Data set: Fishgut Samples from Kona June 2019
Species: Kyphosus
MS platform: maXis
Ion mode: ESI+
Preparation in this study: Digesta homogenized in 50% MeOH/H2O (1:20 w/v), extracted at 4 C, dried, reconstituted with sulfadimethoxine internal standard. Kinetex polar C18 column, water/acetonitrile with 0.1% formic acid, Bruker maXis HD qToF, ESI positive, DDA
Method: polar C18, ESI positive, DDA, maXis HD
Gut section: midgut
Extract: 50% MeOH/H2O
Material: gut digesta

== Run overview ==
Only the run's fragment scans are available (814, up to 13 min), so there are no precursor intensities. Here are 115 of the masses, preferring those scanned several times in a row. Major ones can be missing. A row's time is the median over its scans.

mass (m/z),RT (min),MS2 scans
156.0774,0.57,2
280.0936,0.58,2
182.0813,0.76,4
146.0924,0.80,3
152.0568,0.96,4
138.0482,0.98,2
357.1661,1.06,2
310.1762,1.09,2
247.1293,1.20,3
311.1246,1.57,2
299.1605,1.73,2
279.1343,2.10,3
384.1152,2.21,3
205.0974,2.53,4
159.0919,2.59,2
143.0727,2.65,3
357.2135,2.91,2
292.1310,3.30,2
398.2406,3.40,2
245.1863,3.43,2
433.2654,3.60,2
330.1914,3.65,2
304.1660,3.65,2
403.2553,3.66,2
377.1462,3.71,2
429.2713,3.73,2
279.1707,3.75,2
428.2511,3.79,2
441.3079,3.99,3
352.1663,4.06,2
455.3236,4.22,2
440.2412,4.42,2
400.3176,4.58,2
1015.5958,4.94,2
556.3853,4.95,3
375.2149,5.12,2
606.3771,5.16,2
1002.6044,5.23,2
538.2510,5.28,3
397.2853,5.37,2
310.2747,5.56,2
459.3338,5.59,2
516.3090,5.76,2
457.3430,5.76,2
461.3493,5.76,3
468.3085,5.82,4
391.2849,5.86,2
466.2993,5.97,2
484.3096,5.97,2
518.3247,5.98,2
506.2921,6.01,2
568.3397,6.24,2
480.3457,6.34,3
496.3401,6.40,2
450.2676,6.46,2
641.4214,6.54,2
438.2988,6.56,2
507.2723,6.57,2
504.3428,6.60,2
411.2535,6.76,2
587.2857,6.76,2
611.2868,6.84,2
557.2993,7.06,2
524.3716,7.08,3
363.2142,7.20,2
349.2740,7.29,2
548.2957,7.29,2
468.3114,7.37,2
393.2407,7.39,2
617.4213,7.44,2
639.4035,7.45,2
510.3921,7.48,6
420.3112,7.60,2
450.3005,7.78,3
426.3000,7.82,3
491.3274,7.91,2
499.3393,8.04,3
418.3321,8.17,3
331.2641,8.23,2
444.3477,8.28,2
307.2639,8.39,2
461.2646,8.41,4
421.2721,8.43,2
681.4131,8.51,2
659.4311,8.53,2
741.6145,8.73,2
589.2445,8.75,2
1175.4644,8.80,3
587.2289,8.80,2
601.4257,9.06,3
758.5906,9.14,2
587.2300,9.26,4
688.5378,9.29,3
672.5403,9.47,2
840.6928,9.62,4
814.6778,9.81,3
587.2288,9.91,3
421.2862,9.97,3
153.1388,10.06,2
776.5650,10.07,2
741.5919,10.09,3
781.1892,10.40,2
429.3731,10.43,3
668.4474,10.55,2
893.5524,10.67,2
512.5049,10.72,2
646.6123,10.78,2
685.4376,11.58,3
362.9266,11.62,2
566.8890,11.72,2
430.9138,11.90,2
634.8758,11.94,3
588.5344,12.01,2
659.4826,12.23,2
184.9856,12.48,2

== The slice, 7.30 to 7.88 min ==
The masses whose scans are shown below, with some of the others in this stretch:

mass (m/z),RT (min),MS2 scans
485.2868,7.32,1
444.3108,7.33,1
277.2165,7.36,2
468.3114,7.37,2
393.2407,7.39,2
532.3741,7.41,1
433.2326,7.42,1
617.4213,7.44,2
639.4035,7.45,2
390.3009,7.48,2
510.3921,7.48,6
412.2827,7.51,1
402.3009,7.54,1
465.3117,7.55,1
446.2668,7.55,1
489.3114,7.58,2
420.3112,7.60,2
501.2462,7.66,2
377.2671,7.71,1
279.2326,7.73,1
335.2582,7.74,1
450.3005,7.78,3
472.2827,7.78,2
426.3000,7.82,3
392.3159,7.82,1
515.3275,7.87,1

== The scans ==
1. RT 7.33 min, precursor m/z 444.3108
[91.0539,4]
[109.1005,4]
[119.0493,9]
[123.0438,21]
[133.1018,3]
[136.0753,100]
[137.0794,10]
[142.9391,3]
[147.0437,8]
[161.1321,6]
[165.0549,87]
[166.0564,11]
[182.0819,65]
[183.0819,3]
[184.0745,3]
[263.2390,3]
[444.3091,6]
FA 18:2 amide of tyrosine, C27H41NO4, [M+H]+ (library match). (N-acyl amide).
Peak assignments: 91.0539 C7H7+; 109.1005 C8H13+; 119.0493 C8H7O+; 123.0438 C7H7O2+; 133.1018 C10H13+; 136.0753 C8H10NO+; 147.0437 C9H7O2+; 165.0549 C9H9O3+; 182.0819 C9H12NO3+; 444.3091 C27H42NO4+ precursor

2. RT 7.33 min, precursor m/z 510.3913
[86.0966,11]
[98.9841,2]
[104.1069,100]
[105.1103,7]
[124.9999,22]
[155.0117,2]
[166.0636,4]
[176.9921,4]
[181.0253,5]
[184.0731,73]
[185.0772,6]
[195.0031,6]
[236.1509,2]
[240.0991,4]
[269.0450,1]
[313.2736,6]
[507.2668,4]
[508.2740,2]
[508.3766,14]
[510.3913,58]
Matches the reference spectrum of LPC O-18:0: C26H56NO6P, ion [M+H]+. Branching and the place of the chain on the backbone are not determined. (ether lysophosphatidylcholine).
Peak assignments: 86.0966 C5H12N+; 98.9841 H4O4P+; 104.1069 C5H14NO+; 124.9999 C2H6O4P+; 166.0636 C5H13NO3P+; 184.0731 C5H15NO4P+; 510.3913 C26H57NO6P+ precursor

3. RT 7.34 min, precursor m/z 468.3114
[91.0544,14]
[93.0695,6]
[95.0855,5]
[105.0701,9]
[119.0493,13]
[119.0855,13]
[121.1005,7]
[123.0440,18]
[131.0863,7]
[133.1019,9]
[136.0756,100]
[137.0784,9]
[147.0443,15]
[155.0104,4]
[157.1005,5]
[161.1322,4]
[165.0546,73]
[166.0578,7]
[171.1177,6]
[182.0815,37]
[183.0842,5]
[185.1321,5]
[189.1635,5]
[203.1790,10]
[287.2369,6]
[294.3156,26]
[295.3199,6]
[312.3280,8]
[M+H]+ of FA 20:4 amide of tyrosine, C29H41NO4; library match, given at the level the spectrum supports. Double-bond position and branching are not determined.
Peak assignments: 91.0544 C7H7+; 93.0695 C7H9+; 95.0855 C7H11+; 105.0701 C8H9+; 119.0493 C8H7O+; 119.0855 C9H11+; 121.1005 C9H13+; 123.0440 C7H7O2+; 131.0863 C10H11+; 133.1019 C10H13+; 136.0756 C8H10NO+; 147.0443 C9H7O2+; 157.1005 C12H13+; 161.1322 C12H17+; 165.0546 C9H9O3+; 171.1177 C13H15+; 182.0815 C9H12NO3+; 185.1321 C14H17+; 189.1635 C14H21+; 203.1790 C15H23+; 287.2369 C20H31O+

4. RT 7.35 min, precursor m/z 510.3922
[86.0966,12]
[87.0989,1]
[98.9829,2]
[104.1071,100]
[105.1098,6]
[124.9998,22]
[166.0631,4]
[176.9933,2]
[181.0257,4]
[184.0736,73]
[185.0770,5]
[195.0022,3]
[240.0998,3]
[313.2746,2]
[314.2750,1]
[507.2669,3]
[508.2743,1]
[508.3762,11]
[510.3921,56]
LPC O-18:0, C26H56NO6P, [M+H]+ (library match).
Peak assignments: 86.0966 C5H12N+; 104.1071 C5H14NO+; 124.9998 C2H6O4P+; 166.0631 C5H13NO3P+; 184.0736 C5H15NO4P+; 510.3921 C26H57NO6P+ precursor

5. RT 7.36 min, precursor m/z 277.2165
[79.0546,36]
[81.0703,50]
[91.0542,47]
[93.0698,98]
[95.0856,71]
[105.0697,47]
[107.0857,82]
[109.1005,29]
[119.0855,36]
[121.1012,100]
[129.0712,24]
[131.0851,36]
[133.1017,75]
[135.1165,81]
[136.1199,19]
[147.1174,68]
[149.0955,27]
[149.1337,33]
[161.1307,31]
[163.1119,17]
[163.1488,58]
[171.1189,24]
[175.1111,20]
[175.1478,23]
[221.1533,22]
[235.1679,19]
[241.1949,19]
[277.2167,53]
Ion formula C18H29O2+; adduct and structure open. Confidence 1.00.
Peak assignments: 79.0546 C6H7+; 81.0703 C6H9+; 91.0542 C7H7+; 93.0698 C7H9+; 95.0856 C7H11+; 105.0697 C8H9+; 107.0857 C8H11+; 109.1005 C8H13+; 119.0855 C9H11+; 121.1012 C9H13+; 131.0851 C10H11+; 133.1017 C10H13+; 135.1165 C10H15+; 147.1174 C11H15+; 149.0955 C10H13O+; 163.1119 C11H15O+; 163.1488 C12H19+; 175.1111 C12H15O+; 175.1478 C13H19+; 221.1533 C14H21O2+ loss of C4H8; 241.1949 C18H25+ loss of 2 H2O; 277.2167 C18H29O2+ precursor

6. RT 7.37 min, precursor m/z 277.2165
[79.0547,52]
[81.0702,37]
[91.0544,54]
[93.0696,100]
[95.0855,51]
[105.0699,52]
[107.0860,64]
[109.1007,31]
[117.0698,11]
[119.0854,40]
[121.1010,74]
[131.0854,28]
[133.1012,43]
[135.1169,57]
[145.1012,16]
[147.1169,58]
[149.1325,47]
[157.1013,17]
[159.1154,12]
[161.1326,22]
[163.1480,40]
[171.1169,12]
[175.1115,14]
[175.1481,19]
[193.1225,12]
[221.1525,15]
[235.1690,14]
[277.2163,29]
Ion formula C18H29O2+; adduct and structure open. Confidence 1.00.
Peak assignments: 79.0547 C6H7+; 81.0702 C6H9+; 91.0544 C7H7+; 93.0696 C7H9+; 95.0855 C7H11+; 105.0699 C8H9+; 107.0860 C8H11+; 109.1007 C8H13+; 117.0698 C9H9+; 119.0854 C9H11+; 121.1010 C9H13+; 131.0854 C10H11+; 133.1012 C10H13+; 135.1169 C10H15+; 145.1012 C11H13+; 147.1169 C11H15+; 149.1325 C11H17+; 161.1326 C12H17+; 163.1480 C12H19+; 175.1115 C12H15O+; 175.1481 C13H19+; 193.1225 C12H17O2+ loss of C6H12; 235.1690 C15H23O2+ loss of C3H6; 277.2163 C18H29O2+ precursor

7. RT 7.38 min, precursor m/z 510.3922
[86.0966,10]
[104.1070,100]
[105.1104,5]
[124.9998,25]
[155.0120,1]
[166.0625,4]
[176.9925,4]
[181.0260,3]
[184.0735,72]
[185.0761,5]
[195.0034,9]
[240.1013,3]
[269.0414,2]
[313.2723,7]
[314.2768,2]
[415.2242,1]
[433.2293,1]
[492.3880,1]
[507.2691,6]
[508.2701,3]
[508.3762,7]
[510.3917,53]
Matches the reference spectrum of LPC O-18:0: C26H56NO6P, ion [M+H]+. Belongs to ether lysophosphatidylcholine.
Peak assignments: 86.0966 C5H12N+; 104.1070 C5H14NO+; 124.9998 C2H6O4P+; 184.0735 C5H15NO4P+; 510.3917 C26H57NO6P+ precursor

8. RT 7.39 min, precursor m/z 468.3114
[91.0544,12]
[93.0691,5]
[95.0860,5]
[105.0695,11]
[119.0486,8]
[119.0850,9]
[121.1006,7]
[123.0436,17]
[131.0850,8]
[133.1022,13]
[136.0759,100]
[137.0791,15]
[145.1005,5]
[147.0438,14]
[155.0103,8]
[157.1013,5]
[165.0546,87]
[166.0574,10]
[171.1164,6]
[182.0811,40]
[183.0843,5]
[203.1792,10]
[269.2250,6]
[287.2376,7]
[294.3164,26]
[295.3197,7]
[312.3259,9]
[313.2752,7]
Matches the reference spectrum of FA 20:4 amide of tyrosine: C29H41NO4, ion [M+H]+. The chain is known only by its carbons and double bonds. Compound class: N-acyl amide.
Peak assignments: 91.0544 C7H7+; 93.0691 C7H9+; 95.0860 C7H11+; 105.0695 C8H9+; 119.0486 C8H7O+; 119.0850 C9H11+; 121.1006 C9H13+; 123.0436 C7H7O2+; 131.0850 C10H11+; 136.0759 C8H10NO+; 145.1005 C11H13+; 147.0438 C9H7O2+; 157.1013 C12H13+; 165.0546 C9H9O3+; 171.1164 C13H15+; 182.0811 C9H12NO3+; 203.1792 C15H23+; 287.2376 C20H31O+

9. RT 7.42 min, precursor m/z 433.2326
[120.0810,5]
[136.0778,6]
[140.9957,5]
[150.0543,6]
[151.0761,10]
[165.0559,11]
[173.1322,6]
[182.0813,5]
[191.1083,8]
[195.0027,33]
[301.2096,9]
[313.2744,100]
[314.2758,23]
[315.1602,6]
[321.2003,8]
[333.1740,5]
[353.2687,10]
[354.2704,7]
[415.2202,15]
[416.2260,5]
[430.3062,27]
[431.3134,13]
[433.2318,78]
Ion formula C19H39NaO7P+; adduct and structure open.

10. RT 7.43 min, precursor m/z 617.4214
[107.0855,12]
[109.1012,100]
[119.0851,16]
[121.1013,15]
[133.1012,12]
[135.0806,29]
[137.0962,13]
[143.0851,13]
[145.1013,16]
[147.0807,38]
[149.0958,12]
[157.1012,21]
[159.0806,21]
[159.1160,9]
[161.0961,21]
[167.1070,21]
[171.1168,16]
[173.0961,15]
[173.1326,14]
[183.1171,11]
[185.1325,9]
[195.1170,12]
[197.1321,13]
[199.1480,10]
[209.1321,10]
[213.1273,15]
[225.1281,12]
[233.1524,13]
Ion formula C40H57O5+; adduct and structure open. Confidence 0.99. Likely class: Prenol lipids.
Peak assignments: 107.0855 C8H11+; 109.1012 C8H13+; 119.0851 C9H11+; 121.1013 C9H13+; 133.1012 C10H13+; 135.0806 C9H11O+; 137.0962 C9H13O+; 143.0851 C11H11+; 145.1013 C11H13+; 147.0807 C10H11O+; 149.0958 C10H13O+; 157.1012 C12H13+; 159.0806 C11H11O+; 159.1160 C12H15+; 161.0961 C11H13O+; 167.1070 C10H15O2+; 171.1168 C13H15+; 173.0961 C12H13O+; 173.1326 C13H17+; 183.1171 C14H15+; 185.1325 C14H17+; 195.1170 C15H15+; 197.1321 C15H17+; 199.1480 C15H19+; 209.1321 C16H17+; 213.1273 C15H17O+; 225.1281 C16H17O+

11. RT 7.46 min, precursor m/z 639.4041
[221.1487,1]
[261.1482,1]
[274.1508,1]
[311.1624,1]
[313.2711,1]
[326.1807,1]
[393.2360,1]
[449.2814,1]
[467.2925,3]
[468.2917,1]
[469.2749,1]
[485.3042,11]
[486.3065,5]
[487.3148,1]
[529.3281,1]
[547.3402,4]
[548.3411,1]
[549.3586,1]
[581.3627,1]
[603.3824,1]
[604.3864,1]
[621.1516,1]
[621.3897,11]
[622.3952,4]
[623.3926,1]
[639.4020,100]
C40H56NaO5+; most likely C40H56O5 as [M+Na]+. No structure assigned. Confidence 0.98. Likely class: Prenol lipids.
Peak assignments: 261.1482 C16H21O3+; 311.1624 C18H24NaO3+; 449.2814 C31H38NaO+; 467.2925 C31H40NaO2+; 469.2749 C32H37O3+; 529.3281 C33H46NaO4+; 549.3586 C35H49O5+ loss of C5H7Na; 621.3897 C40H54NaO4+ loss of H2O; 639.4020 C40H56NaO5+ precursor
Ranked candidates for C40H56O5 [M+Na]+: Fucoxanthinol, CC(C=C=C1C(C)(C)CC(O)CC1(C)O)=CC=CC(C)=CC=CC=C(C)C=CC=C(C)C(=O)CC12OC1(C)CC(O)CC2(C)C 0.29; Allenicmytiloxanthin, CC(C=C=C1C(C)(C)CC(O)CC1(C)O)=CC=CC(C)=CC=CC=C(C)C=CC=C(C)C(O)=CC(=O)C1(C)CC(O)CC1(C)C 0.03; none of these 0.68

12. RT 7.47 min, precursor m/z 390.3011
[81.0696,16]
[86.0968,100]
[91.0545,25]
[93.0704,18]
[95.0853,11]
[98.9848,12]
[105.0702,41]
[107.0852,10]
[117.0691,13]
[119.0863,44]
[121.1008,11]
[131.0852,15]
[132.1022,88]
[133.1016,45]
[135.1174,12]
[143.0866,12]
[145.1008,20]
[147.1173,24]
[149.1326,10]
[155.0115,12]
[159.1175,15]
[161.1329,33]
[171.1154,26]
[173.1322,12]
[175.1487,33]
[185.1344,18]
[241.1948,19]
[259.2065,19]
C24H39NO3, [M+H]+: FA 18:4 amide of leucine or an isomer (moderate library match). Double-bond position and branching are not determined.
Peak assignments: 81.0696 C6H9+; 86.0968 C5H12N+; 91.0545 C7H7+; 93.0704 C7H9+; 95.0853 C7H11+; 105.0702 C8H9+; 107.0852 C8H11+; 119.0863 C9H11+; 121.1008 C9H13+; 131.0852 C10H11+; 132.1022 C6H14NO2+; 133.1016 C10H13+; 135.1174 C10H15+; 145.1008 C11H13+; 147.1173 C11H15+; 149.1326 C11H17+; 159.1175 C12H15+; 161.1329 C12H17+; 173.1322 C13H17+; 175.1487 C13H19+; 241.1948 C18H25+; 259.2065 C18H27O+

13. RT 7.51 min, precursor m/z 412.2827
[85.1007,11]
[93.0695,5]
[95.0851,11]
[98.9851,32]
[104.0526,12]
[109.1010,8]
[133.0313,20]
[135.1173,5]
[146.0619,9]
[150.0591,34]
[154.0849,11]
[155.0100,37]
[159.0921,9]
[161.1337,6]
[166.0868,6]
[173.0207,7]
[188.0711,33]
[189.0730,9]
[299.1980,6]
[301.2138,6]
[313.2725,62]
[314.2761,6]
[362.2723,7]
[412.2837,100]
Comes out with scan 12, and the two masses fit one molecule, C24H39NO3, as [M+H]+ there and [M+Na]+ here. So this ion is probably C24H39NNaO3+.

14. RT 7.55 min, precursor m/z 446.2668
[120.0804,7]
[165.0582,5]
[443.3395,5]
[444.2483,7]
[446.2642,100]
Ion formula C27H37NNaO3+; adduct and structure open. Another ion of the same compound would help confirm this.

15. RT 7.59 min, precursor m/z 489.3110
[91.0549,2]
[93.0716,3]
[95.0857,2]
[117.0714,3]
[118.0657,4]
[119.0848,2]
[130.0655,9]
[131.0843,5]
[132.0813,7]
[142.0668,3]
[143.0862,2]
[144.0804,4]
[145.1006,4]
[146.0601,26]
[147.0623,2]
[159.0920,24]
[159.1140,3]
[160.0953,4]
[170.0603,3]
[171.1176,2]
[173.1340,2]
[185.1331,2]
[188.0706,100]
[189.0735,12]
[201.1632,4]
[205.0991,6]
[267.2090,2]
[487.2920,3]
C31H40N2O3, seen as [M+H]+: FA 20:5 amide of tryptophan.
Peak assignments: 91.0549 C7H7+; 95.0857 C7H11+; 118.0657 C8H8N+; 119.0848 C9H11+; 130.0655 C9H8N+; 132.0813 C9H10N+; 143.0862 C11H11+; 144.0804 C10H10N+; 145.1006 C11H13+; 146.0601 C9H8NO+; 159.0920 C10H11N2+; 170.0603 C11H8NO+; 171.1176 C13H15+; 185.1331 C14H17+; 188.0706 C11H10NO2+; 201.1632 C15H21+

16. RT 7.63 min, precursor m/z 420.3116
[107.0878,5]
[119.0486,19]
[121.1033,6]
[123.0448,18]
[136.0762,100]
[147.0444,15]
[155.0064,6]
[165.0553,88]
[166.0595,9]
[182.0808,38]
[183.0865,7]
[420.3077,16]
[M+H]+ of Tyr-C16:0 (C25H41NO4); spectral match. CCCCCCCCCCCCCCCC(=O)NC(Cc1ccc(O)cc1)C(=O)O Chain, branch and double-bond positions are not determined. (Carboxylic acids and derivatives).
Peak assignments: 119.0486 C8H7O+; 123.0448 C7H7O2+; 136.0762 C8H10NO+; 147.0444 C9H7O2+; 165.0553 C9H9O3+; 182.0808 C9H12NO3+; 420.3077 C25H42NO4+ precursor

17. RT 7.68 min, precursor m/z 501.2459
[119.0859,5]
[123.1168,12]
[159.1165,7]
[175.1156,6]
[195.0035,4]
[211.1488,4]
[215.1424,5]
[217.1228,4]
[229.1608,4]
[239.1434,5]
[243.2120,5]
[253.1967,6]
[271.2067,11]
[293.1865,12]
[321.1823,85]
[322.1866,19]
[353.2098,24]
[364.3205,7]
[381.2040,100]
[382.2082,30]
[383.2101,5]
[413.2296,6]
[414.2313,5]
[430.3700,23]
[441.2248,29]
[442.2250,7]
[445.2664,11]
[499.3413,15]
C26H38NaO8+; most likely C26H38O8 as [M+Na]+. No structure assigned. Confidence 0.89.
Peak assignments: 119.0859 C9H11+; 123.1168 C9H15+; 159.1165 C12H15+; 211.1488 C16H19+; 215.1424 C15H19O+; 217.1228 C14H17O2+; 239.1434 C17H19O+; 271.2067 C19H27O+; 293.1865 C19H26NaO+; 321.1823 C20H26NaO2+; 381.2040 C22H30NaO4+; 413.2296 C23H34NaO5+ loss of C3H4O3; 441.2248 C24H34NaO6+ loss of C2H4O2

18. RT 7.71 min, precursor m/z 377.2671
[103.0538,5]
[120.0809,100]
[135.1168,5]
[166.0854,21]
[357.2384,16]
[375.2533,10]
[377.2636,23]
Low-mass fragments fit 135.1168 C10H15+, 120.0809 C8H10N+, 103.0538 C8H7+. Often a marker: 120.0809 (phenylalanine immonium); isomers are possible. No confident formula. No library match.

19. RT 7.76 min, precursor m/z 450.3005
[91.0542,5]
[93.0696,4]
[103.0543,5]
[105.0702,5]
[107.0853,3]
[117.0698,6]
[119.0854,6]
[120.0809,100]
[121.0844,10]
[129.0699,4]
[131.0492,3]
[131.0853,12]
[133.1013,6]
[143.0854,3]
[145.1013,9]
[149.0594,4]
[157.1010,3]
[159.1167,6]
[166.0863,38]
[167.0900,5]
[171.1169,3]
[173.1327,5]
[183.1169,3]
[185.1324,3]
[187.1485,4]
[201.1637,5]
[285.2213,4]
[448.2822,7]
Lipid FA 20:5 amide of phenylalanine (C29H39NO3, [M+H]+), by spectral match.
Peak assignments: 91.0542 C7H7+; 93.0696 C7H9+; 103.0543 C8H7+; 105.0702 C8H9+; 107.0853 C8H11+; 117.0698 C9H9+; 119.0854 C9H11+; 120.0809 C8H10N+; 129.0699 C10H9+; 131.0492 C9H7O+; 131.0853 C10H11+; 133.1013 C10H13+; 143.0854 C11H11+; 145.1013 C11H13+; 149.0594 C9H9O2+; 157.1010 C12H13+; 159.1167 C12H15+; 166.0863 C9H12NO2+; 171.1169 C13H15+; 173.1327 C13H17+; 183.1169 C14H15+; 185.1324 C14H17+; 187.1485 C14H19+; 201.1637 C15H21+; 285.2213 C20H29O+

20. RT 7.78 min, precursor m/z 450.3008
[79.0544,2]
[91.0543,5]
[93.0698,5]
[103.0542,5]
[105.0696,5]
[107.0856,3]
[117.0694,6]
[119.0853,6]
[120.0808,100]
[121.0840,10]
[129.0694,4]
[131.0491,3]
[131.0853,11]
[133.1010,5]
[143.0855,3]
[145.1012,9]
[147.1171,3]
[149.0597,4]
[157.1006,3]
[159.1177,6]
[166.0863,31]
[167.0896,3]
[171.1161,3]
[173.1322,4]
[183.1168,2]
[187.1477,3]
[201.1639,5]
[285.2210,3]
Lipid FA 20:5 amide of phenylalanine (C29H39NO3, [M+H]+), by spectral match.
Peak assignments: 79.0544 C6H7+; 91.0543 C7H7+; 93.0698 C7H9+; 103.0542 C8H7+; 105.0696 C8H9+; 107.0856 C8H11+; 117.0694 C9H9+; 119.0853 C9H11+; 120.0808 C8H10N+; 129.0694 C10H9+; 131.0491 C9H7O+; 131.0853 C10H11+; 133.1010 C10H13+; 143.0855 C11H11+; 145.1012 C11H13+; 147.1171 C11H15+; 149.0597 C9H9O2+; 157.1006 C12H13+; 159.1177 C12H15+; 166.0863 C9H12NO2+; 171.1161 C13H15+; 173.1322 C13H17+; 183.1168 C14H15+; 187.1477 C14H19+; 201.1639 C15H21+; 285.2210 C20H29O+

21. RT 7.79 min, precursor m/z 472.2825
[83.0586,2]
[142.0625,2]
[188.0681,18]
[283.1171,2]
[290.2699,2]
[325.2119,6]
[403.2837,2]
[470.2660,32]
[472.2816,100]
Appears at about the same time as scan 19, and the two masses fit one molecule, C29H39NO3, as [M+H]+ there and [M+Na]+ here. The ion is then C29H39NNaO3+.

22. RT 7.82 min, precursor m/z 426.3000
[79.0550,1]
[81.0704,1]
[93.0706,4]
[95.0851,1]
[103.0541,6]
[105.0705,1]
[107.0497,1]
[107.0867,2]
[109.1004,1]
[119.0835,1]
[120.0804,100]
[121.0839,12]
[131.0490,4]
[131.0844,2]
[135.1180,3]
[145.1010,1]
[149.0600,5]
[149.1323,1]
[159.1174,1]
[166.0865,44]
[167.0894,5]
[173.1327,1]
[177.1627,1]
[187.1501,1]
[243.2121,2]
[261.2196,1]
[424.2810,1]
C27H40NO3+; most likely C27H39NO3 as [M+H]+. No structure assigned. Confidence 0.98. Likely class: Carboxylic acids and derivatives.
Peak assignments: 103.0541 C8H7+; 120.0804 C8H10N+; 131.0490 C9H7O+; 149.0600 C9H9O2+; 166.0865 C9H12NO2+

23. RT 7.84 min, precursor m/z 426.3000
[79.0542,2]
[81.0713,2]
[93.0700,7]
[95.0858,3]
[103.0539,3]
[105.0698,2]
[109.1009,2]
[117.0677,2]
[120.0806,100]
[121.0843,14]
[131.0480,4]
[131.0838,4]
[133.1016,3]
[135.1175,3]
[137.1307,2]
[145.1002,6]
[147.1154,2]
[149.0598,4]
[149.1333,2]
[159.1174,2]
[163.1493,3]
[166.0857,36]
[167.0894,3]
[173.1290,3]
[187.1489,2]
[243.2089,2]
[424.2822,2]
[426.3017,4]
C27H40NO3+; most likely C27H39NO3 as [M+H]+. No structure assigned. Confidence 0.96. Likely class: Carboxylic acids and derivatives.
Peak assignments: 93.0700 C7H9+; 120.0806 C8H10N+; 145.1002 C11H13+; 166.0857 C9H12NO2+; 426.3017 C27H40NO3+ precursor

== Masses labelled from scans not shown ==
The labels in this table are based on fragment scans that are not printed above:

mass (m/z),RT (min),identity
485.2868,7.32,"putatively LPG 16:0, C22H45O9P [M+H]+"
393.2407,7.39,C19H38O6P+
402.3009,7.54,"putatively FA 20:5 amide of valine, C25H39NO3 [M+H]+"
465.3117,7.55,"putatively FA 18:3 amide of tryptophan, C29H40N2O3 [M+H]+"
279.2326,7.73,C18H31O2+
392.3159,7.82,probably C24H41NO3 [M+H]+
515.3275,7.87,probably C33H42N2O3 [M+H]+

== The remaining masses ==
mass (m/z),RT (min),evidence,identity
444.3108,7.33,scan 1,"putatively FA 18:2 amide of tyrosine, C27H41NO4 [M+H]+"
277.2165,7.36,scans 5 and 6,C18H29O2+
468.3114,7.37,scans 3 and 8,"putatively FA 20:4 amide of tyrosine, C29H41NO4 [M+H]+"
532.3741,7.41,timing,probably [M+Na]+ of the molecule that gives 510.3921 (putatively LPC O-18:0)
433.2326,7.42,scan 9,probably C19H39NaO7P+
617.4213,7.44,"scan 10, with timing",probably [M+H]+ of the molecule that gives 639.4035 (C40H56O5)
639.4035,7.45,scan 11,probably C40H56O5 [M+Na]+
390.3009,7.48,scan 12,"tentatively FA 18:4 amide of leucine or an isomer, C24H39NO3 [M+H]+"
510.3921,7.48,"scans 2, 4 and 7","putatively LPC O-18:0, C26H56NO6P [M+H]+"
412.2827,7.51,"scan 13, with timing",probably [M+Na]+ of the molecule that gives 390.3009 (tentatively FA 18:4 amide of leucine or an isomer)
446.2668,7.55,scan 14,probably C27H37NNaO3+
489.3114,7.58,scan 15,"putatively FA 20:5 amide of tryptophan, C31H40N2O3 [M+H]+"
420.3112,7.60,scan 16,"putatively Tyr-C16:0 or an isomer, C25H41NO4 [M+H]+"
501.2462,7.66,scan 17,probably C26H38O8 [M+Na]+
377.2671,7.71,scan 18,unassigned
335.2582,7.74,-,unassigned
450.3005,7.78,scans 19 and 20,"putatively FA 20:5 amide of phenylalanine, C29H39NO3 [M+H]+"
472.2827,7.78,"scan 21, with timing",probably [M+Na]+ of the molecule that gives 450.3005 (putatively FA 20:5 amide of phenylalanine)
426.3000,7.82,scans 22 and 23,probably C27H39NO3 [M+H]+

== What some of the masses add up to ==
- At 7.45 min, 2 masses probably come from one molecule, C40H56O5: 639.4035 [M+Na]+ and 617.4213 [M+H]+.
- At 7.48 min, 2 masses probably come from one molecule, tentatively FA 18:4 amide of leucine or an isomer (C24H39NO3): 390.3009 [M+H]+ and 412.2827 [M+Na]+.
- At 7.48 min, 2 masses probably come from one molecule, putatively LPC O-18:0 (C26H56NO6P): 510.3921 [M+H]+ and 532.3741 [M+Na]+.
- At 7.78 min, 2 masses probably come from one molecule, putatively FA 20:5 amide of phenylalanine (C29H39NO3): 450.3005 [M+H]+ and 472.2827 [M+Na]+.